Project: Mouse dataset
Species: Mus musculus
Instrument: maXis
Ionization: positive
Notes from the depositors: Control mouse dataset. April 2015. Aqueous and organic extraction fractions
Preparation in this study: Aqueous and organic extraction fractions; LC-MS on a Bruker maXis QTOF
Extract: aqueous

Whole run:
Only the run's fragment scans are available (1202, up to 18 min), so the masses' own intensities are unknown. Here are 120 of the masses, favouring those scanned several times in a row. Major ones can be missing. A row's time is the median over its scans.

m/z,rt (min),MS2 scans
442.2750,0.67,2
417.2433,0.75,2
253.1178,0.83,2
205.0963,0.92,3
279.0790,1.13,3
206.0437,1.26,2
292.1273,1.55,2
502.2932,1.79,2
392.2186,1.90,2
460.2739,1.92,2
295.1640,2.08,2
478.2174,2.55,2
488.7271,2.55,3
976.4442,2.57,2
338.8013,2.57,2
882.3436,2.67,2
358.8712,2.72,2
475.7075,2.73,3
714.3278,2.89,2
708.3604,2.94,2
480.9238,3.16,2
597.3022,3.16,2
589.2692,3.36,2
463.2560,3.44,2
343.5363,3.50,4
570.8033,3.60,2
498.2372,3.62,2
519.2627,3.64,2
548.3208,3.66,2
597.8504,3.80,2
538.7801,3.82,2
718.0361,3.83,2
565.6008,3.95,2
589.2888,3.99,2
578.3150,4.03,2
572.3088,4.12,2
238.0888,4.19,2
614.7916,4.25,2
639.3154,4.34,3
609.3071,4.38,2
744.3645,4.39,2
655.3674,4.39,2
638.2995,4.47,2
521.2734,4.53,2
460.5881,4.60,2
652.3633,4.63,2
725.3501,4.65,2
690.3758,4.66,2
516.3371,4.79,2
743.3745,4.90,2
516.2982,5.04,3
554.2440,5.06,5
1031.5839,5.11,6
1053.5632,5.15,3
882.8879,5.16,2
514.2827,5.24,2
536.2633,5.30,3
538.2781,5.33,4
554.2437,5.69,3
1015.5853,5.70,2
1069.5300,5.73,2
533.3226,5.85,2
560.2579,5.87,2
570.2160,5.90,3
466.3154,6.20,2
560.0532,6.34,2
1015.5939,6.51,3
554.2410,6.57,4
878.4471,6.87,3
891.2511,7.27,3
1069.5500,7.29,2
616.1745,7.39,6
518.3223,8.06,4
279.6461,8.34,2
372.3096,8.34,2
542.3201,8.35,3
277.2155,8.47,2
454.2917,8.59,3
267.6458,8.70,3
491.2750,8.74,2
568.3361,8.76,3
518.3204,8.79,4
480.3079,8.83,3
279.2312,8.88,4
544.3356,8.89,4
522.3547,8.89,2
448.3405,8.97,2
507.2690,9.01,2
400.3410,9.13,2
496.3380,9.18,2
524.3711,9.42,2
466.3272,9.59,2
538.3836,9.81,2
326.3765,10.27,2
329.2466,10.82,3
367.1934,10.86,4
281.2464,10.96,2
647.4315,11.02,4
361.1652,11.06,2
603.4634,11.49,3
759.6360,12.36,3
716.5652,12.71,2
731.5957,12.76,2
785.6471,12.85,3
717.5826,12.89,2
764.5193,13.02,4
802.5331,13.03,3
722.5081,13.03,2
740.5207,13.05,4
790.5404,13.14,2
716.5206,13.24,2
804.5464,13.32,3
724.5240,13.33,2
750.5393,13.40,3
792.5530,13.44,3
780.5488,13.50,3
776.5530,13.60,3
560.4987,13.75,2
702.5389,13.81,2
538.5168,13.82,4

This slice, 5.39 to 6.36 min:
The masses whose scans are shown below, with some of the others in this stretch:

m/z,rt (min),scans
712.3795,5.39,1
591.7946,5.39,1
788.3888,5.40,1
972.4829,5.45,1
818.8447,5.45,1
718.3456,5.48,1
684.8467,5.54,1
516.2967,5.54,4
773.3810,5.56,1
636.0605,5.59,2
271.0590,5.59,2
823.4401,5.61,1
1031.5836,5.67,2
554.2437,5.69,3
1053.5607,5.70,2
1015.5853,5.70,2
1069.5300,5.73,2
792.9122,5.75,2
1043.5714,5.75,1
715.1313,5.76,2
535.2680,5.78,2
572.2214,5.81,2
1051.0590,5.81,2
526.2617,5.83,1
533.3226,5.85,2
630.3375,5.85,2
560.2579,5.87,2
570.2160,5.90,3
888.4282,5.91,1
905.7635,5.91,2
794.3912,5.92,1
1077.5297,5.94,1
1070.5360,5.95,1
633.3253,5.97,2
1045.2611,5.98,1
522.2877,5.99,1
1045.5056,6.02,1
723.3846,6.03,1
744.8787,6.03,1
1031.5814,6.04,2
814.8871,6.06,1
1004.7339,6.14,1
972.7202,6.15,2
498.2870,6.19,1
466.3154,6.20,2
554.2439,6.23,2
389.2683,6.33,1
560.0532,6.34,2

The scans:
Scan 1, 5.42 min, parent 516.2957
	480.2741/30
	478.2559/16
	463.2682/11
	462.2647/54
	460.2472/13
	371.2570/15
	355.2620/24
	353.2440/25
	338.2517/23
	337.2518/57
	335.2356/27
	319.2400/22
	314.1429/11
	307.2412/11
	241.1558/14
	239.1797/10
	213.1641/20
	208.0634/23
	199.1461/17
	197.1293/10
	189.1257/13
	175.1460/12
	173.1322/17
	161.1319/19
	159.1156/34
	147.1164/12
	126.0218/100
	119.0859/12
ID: C26H46NO7S+; most likely C26H45NO7S as [M+H]+. No structure assigned.
Peak assignments:
480.2741 C26H42NO5S+ (2 H2O lost)
462.2647 C26H40NO4S+ (3 H2O lost)
353.2440 C24H33O2+
335.2356 C24H31O+
319.2400 C24H31+
314.1429 C15H24NO4S+
241.1558 C17H21O+
213.1641 C16H21+
208.0634 C7H14NO4S+
199.1461 C15H19+
189.1257 C13H17O+
175.1460 C13H19+
173.1322 C13H17+
161.1319 C12H17+
159.1156 C12H15+
147.1164 C11H15+
126.0218 C2H8NO3S+
119.0859 C9H11+

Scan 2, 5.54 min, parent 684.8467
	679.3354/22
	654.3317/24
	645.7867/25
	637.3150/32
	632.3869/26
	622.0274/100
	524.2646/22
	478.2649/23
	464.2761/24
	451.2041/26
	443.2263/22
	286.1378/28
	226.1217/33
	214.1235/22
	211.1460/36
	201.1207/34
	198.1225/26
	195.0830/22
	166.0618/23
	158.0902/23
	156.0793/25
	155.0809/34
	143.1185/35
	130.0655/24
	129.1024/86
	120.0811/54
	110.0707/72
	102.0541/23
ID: By mass alone: 143.1185 C7H15N2O+, 130.0655 C9H8N+, 102.0541 C4H8NO2+.

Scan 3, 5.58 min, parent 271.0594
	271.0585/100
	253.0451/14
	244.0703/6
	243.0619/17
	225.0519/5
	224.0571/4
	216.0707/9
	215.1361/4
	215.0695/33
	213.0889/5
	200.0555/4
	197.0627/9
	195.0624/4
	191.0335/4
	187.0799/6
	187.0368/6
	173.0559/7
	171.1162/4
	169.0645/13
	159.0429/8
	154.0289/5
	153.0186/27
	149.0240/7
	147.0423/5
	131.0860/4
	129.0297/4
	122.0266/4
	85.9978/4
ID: Composition C15H11O5+; not identified further.

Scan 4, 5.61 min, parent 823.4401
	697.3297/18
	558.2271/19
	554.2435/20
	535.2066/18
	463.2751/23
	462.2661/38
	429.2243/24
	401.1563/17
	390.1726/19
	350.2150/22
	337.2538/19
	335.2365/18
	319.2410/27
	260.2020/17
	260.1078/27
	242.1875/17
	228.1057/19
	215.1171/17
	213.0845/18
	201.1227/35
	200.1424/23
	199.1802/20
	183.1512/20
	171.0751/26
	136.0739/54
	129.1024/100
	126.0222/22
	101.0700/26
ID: By mass alone: 101.0700 C4H9N2O+.

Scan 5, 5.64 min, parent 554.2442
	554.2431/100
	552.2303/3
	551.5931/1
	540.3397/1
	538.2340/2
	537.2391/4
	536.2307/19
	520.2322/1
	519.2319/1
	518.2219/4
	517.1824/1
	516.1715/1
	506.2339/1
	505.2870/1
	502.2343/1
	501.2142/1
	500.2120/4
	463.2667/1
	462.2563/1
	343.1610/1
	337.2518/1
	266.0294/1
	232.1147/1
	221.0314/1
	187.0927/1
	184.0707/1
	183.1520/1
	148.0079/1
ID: Neutral losses: H2O to 536.2307, 2 H2O to 518.2219, 3 H2O to 500.2120.

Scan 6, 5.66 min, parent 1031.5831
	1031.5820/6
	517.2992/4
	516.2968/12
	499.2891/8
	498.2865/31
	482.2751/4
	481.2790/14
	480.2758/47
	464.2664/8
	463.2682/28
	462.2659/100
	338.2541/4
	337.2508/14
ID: Composition C52H91N2O14S2+; not identified further.

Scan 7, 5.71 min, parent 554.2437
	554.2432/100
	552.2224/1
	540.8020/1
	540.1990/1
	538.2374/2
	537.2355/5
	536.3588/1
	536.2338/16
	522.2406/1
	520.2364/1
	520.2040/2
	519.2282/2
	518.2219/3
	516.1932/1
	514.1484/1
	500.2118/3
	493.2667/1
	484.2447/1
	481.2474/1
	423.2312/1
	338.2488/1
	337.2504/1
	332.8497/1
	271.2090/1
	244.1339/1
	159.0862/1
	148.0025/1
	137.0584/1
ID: Neutral losses: H2O to 536.2338, 2 H2O to 518.2219, 3 H2O to 500.2118.

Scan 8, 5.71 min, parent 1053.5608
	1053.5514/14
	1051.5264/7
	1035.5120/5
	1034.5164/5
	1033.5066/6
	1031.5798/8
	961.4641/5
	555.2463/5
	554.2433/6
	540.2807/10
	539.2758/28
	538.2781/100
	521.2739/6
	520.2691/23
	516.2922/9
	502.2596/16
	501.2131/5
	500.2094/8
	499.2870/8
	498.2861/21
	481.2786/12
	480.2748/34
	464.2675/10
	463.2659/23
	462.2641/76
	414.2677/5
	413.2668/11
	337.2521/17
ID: Composition C52H90N2NaO14S2+; not identified further.

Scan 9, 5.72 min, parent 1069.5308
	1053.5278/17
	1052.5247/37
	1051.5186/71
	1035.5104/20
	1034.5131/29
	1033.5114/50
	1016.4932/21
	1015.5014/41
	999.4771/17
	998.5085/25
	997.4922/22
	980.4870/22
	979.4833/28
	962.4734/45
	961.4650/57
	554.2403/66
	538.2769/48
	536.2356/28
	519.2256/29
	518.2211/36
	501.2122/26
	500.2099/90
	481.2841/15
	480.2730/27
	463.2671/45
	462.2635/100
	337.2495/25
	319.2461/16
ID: Neutral losses: H2O to 1051.5186, 2 H2O to 1033.5114, 3 H2O to 1015.5014.

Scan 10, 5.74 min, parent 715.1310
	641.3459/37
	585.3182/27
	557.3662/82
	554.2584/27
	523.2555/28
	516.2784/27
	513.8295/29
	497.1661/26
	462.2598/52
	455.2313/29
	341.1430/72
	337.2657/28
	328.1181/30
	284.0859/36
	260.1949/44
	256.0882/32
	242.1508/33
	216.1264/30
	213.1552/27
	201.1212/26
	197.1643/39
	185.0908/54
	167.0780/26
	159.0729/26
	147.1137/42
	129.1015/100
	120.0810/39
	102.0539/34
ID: By mass alone: 102.0539 C4H8NO2+.

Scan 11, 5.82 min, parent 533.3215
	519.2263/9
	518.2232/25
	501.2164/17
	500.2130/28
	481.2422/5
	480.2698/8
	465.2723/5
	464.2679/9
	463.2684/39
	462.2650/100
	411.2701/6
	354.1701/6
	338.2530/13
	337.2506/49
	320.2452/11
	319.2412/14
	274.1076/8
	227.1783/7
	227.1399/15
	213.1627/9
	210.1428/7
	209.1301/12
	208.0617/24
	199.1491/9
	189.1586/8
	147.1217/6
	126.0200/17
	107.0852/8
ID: Likely Taurocholic acid, CC(CCC(=O)NCCS(=O)(=O)O)C1CCC2C3C(O)CC4CC(O)CCC4(C)C3CC(O)C12C or a close isomer (C26H45NO7S, [M+NH4]+).
Peak assignments:
462.2650 C26H40NO4S+
411.2701 C23H39O6+ (C3H10N2OS lost)
227.1783 C17H23+
227.1399 C11H19N2O3+
213.1627 C16H21+
208.0617 C7H14NO4S+
189.1586 C9H21N2O2+
126.0200 C2H8NO3S+
107.0852 C8H11+
Chance of each structure for C26H45NO7S [M+NH4]+:
Taurocholic acid, CC(CCC(=O)NCCS(=O)(=O)O)C1CCC2C3C(O)CC4CC(O)CCC4(C)C3CC(O)C12C, p=41%
CC(CCC(=O)NCCS(=O)(=O)O)C1CCC2C3(O)CCC4CC(O)CCC4(C)C3CC(O)C12C, p=9%
CC(CCC(=O)NCCS(=O)(=O)O)C1CCC2C3C(O)CC4CC(O)CCC4(C)C3(O)CCC12C, p=5%
CC1CC(O)CC2CC(O)C3C(CC(O)C4(C)C(C(C)CCC(=O)NCCS(=O)(=O)O)CCC34)C12, p=5%
CC(CCC(=O)NCCS(=O)(=O)O)C1C(O)CC2C3C(O)CC4CC(O)CCC4(C)C3CCC21C, p=4%
other, p=36%

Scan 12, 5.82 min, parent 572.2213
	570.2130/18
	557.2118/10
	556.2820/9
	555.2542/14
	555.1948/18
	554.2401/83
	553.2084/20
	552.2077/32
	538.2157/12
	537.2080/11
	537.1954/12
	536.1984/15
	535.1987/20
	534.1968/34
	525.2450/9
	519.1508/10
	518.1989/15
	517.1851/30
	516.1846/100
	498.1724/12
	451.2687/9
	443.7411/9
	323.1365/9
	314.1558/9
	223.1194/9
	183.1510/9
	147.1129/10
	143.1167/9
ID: Neutral losses: NH3 to 555.1948, 2 H2O to 536.1984.

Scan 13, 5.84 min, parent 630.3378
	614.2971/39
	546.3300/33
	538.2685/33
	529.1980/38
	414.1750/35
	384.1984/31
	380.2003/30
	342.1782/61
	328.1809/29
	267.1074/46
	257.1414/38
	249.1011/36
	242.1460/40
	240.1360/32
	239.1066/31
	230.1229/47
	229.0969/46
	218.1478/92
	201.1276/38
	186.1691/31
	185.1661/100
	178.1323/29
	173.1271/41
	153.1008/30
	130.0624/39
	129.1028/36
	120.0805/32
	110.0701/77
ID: Unknown.

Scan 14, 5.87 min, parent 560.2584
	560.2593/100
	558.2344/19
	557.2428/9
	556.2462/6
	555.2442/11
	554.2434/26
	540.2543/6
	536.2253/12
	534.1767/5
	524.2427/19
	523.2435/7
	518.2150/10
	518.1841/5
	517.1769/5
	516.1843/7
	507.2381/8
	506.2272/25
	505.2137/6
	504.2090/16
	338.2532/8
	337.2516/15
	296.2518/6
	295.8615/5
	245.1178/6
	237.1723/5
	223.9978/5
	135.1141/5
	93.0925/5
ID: Elutes with scan 11, and together they fit one molecule, C26H45NO7S, as [M+NH4]+ there and [M+2Na-H]+ here. From this scan alone: Neutral losses: HF to 540.2543, C3H6 to 518.2150, 3 H2O to 506.2272.

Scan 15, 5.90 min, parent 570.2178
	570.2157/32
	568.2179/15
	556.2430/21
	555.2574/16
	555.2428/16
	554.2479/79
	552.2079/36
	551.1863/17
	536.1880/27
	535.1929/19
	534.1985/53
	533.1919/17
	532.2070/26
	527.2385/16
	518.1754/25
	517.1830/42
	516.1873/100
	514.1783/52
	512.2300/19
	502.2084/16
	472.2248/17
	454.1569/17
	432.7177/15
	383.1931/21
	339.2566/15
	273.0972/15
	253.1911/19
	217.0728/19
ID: Neutral losses: H2O to 552.2079, 2 H2O to 534.1985, 3 H2O to 516.1873.

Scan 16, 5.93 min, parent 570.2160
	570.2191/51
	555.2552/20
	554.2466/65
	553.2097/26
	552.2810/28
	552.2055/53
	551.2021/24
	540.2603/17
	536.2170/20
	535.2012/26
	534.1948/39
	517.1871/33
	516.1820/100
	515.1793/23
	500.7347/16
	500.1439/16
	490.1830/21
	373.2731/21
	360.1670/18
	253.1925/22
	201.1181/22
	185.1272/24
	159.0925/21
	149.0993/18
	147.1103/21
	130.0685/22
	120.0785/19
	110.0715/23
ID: Neutral losses: H2O to 552.2055, 2 H2O to 534.1948, 3 H2O to 516.1820.

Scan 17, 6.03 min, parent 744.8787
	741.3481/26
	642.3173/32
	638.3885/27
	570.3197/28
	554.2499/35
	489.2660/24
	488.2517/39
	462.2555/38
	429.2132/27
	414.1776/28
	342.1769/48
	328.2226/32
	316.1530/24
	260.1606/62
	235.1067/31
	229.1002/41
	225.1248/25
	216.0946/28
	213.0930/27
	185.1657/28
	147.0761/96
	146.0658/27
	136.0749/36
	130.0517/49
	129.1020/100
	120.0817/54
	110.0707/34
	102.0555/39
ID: By mass alone: 102.0555 C4H8NO2+.

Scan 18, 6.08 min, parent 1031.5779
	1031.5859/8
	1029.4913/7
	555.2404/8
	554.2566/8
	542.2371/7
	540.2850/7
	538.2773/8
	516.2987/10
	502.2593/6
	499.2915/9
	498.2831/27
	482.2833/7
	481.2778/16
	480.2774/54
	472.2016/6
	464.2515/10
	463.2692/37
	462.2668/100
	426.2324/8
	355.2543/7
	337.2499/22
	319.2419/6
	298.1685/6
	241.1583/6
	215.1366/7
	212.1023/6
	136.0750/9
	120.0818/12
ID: Composition C52H91N2O14S2+; not identified further. A better scan would help confirm this.
Peak assignments:
1031.5859 C52H91N2O14S2+ precursor
355.2543 C19H35N2O4+
298.1685 C12H28NO5S+
241.1583 C17H21O+
215.1366 C10H19N2O3+
136.0750 C8H10NO+

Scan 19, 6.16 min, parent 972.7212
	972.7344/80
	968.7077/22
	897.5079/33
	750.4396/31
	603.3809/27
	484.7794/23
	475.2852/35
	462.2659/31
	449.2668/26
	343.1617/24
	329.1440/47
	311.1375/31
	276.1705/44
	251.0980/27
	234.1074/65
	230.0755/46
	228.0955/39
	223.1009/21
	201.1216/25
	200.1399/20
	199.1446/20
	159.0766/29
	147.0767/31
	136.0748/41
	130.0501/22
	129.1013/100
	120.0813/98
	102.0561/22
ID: By mass alone: 102.0561 C4H8NO2+.

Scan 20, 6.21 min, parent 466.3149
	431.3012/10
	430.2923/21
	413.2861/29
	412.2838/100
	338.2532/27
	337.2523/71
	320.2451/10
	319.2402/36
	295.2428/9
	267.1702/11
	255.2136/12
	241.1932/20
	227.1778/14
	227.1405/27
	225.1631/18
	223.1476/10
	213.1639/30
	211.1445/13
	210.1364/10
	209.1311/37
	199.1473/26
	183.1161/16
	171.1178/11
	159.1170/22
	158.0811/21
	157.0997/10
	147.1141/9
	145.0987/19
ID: [M+H]+ of C26H43NO6. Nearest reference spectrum glycocholic acid, CC(CCC(=O)NCC(=O)O)C1CCC2C3C(O)CC4CC(O)CCC4(C)C3CC(O)C12C; the fit is partial, so an isomer is as likely. The isomer glycohyocholic acid (CC(CCC(=O)NCC(=O)O)C1CCC2C3C(O)C(O)C4CC(O)CCC4(C)C3CCC12C) fits about as well.
Peak assignments:
412.2838 C26H38NO3+ (3 H2O lost)
337.2523 C24H33O+
319.2402 C24H31+
241.1932 C18H25+
227.1778 C17H23+
227.1405 C16H19O+
225.1631 C17H21+
223.1476 C17H19+
213.1639 C16H21+
209.1311 C16H17+
199.1473 C15H19+
183.1161 C14H15+
159.1170 C12H15+
158.0811 C7H12NO3+
157.0997 C12H13+

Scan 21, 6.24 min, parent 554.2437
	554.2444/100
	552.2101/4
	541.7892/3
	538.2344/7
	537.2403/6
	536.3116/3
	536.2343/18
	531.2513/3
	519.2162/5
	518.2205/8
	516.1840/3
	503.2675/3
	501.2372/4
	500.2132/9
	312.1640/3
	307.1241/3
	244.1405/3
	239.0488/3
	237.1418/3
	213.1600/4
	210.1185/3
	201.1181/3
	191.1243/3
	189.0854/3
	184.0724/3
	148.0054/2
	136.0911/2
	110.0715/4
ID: Neutral losses: H2O to 536.2343, 2 H2O to 518.2205, 3 H2O to 500.2132. Tentative formulas, best first: C30H34F2N3O5+, score 0.17; C27H35F3N3O6+, score 0.11; C27H37N3NaO8+, score 0.11.

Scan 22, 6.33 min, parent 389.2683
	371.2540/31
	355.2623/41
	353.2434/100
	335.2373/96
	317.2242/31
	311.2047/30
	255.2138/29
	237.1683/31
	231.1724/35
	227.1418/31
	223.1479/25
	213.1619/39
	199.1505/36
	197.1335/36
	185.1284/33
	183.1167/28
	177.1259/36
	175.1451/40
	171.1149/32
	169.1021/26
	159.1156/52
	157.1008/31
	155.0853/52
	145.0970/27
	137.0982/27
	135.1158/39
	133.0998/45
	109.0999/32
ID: Composition C24H37O4+; not identified further. Likely class: Steroids and steroid derivatives.
Peak assignments:
371.2540 C24H35O3+ (H2O lost)
353.2434 C24H33O2+ (2 H2O lost)
335.2373 C24H31O+ (3 H2O lost)
317.2242 C24H29+
231.1724 C16H23O+ (C8H14O3 lost)
227.1418 C16H19O+ (C8H18O3 lost)
213.1619 C16H21+ (C8H16O4 lost)
197.1335 C15H17+ (C9H20O4 lost)
183.1167 C14H15+
177.1259 C12H17O+
171.1149 C13H15+
169.1021 C13H13+
159.1156 C12H15+
157.1008 C12H13+
155.0853 C12H11+
135.1158 C10H15+
133.0998 C10H13+
109.0999 C8H13+

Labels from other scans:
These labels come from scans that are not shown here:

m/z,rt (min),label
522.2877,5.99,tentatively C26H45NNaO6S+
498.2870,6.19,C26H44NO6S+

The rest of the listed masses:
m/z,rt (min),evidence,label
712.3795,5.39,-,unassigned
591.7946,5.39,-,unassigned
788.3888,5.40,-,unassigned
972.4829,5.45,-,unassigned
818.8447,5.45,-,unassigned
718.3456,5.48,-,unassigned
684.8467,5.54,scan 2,unassigned
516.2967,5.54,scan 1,probably C26H45NO7S [M+H]+
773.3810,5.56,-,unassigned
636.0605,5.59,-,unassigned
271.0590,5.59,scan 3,probably C15H11O5+
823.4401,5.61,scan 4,unassigned
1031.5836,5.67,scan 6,C52H91N2O14S2+
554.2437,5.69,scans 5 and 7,unassigned
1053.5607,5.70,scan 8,C52H90N2NaO14S2+
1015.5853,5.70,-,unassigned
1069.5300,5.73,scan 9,unassigned
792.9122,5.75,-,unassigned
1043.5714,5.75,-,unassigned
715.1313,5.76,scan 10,unassigned
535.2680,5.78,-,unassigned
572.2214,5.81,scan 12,unassigned
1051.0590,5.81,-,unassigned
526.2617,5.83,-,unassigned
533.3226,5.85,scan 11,"likely Taurocholic acid or an isomer, C26H45NO7S [M+NH4]+"
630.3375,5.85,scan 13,unassigned
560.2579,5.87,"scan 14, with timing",probably [M+2Na-H]+ of the molecule that gives 533.3226 (likely Taurocholic acid or an isomer)
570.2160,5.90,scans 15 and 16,unassigned
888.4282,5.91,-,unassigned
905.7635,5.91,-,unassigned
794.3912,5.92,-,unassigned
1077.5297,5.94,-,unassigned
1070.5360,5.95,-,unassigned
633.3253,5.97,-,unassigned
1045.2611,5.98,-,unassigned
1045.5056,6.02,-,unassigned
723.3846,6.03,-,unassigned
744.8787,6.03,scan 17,unassigned
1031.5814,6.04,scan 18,probably C52H91N2O14S2+
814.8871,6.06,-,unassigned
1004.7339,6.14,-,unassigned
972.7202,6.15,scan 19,unassigned
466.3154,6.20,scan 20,"tentatively glycocholic acid or an isomer, C26H43NO6 [M+H]+"
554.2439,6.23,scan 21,unassigned
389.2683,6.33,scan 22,C24H37O4+
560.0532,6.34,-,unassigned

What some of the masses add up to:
- At 5.85 min, 2 masses probably come from one molecule, likely Taurocholic acid or an isomer (C26H45NO7S): 533.3226 [M+NH4]+ and 560.2579 [M+2Na-H]+.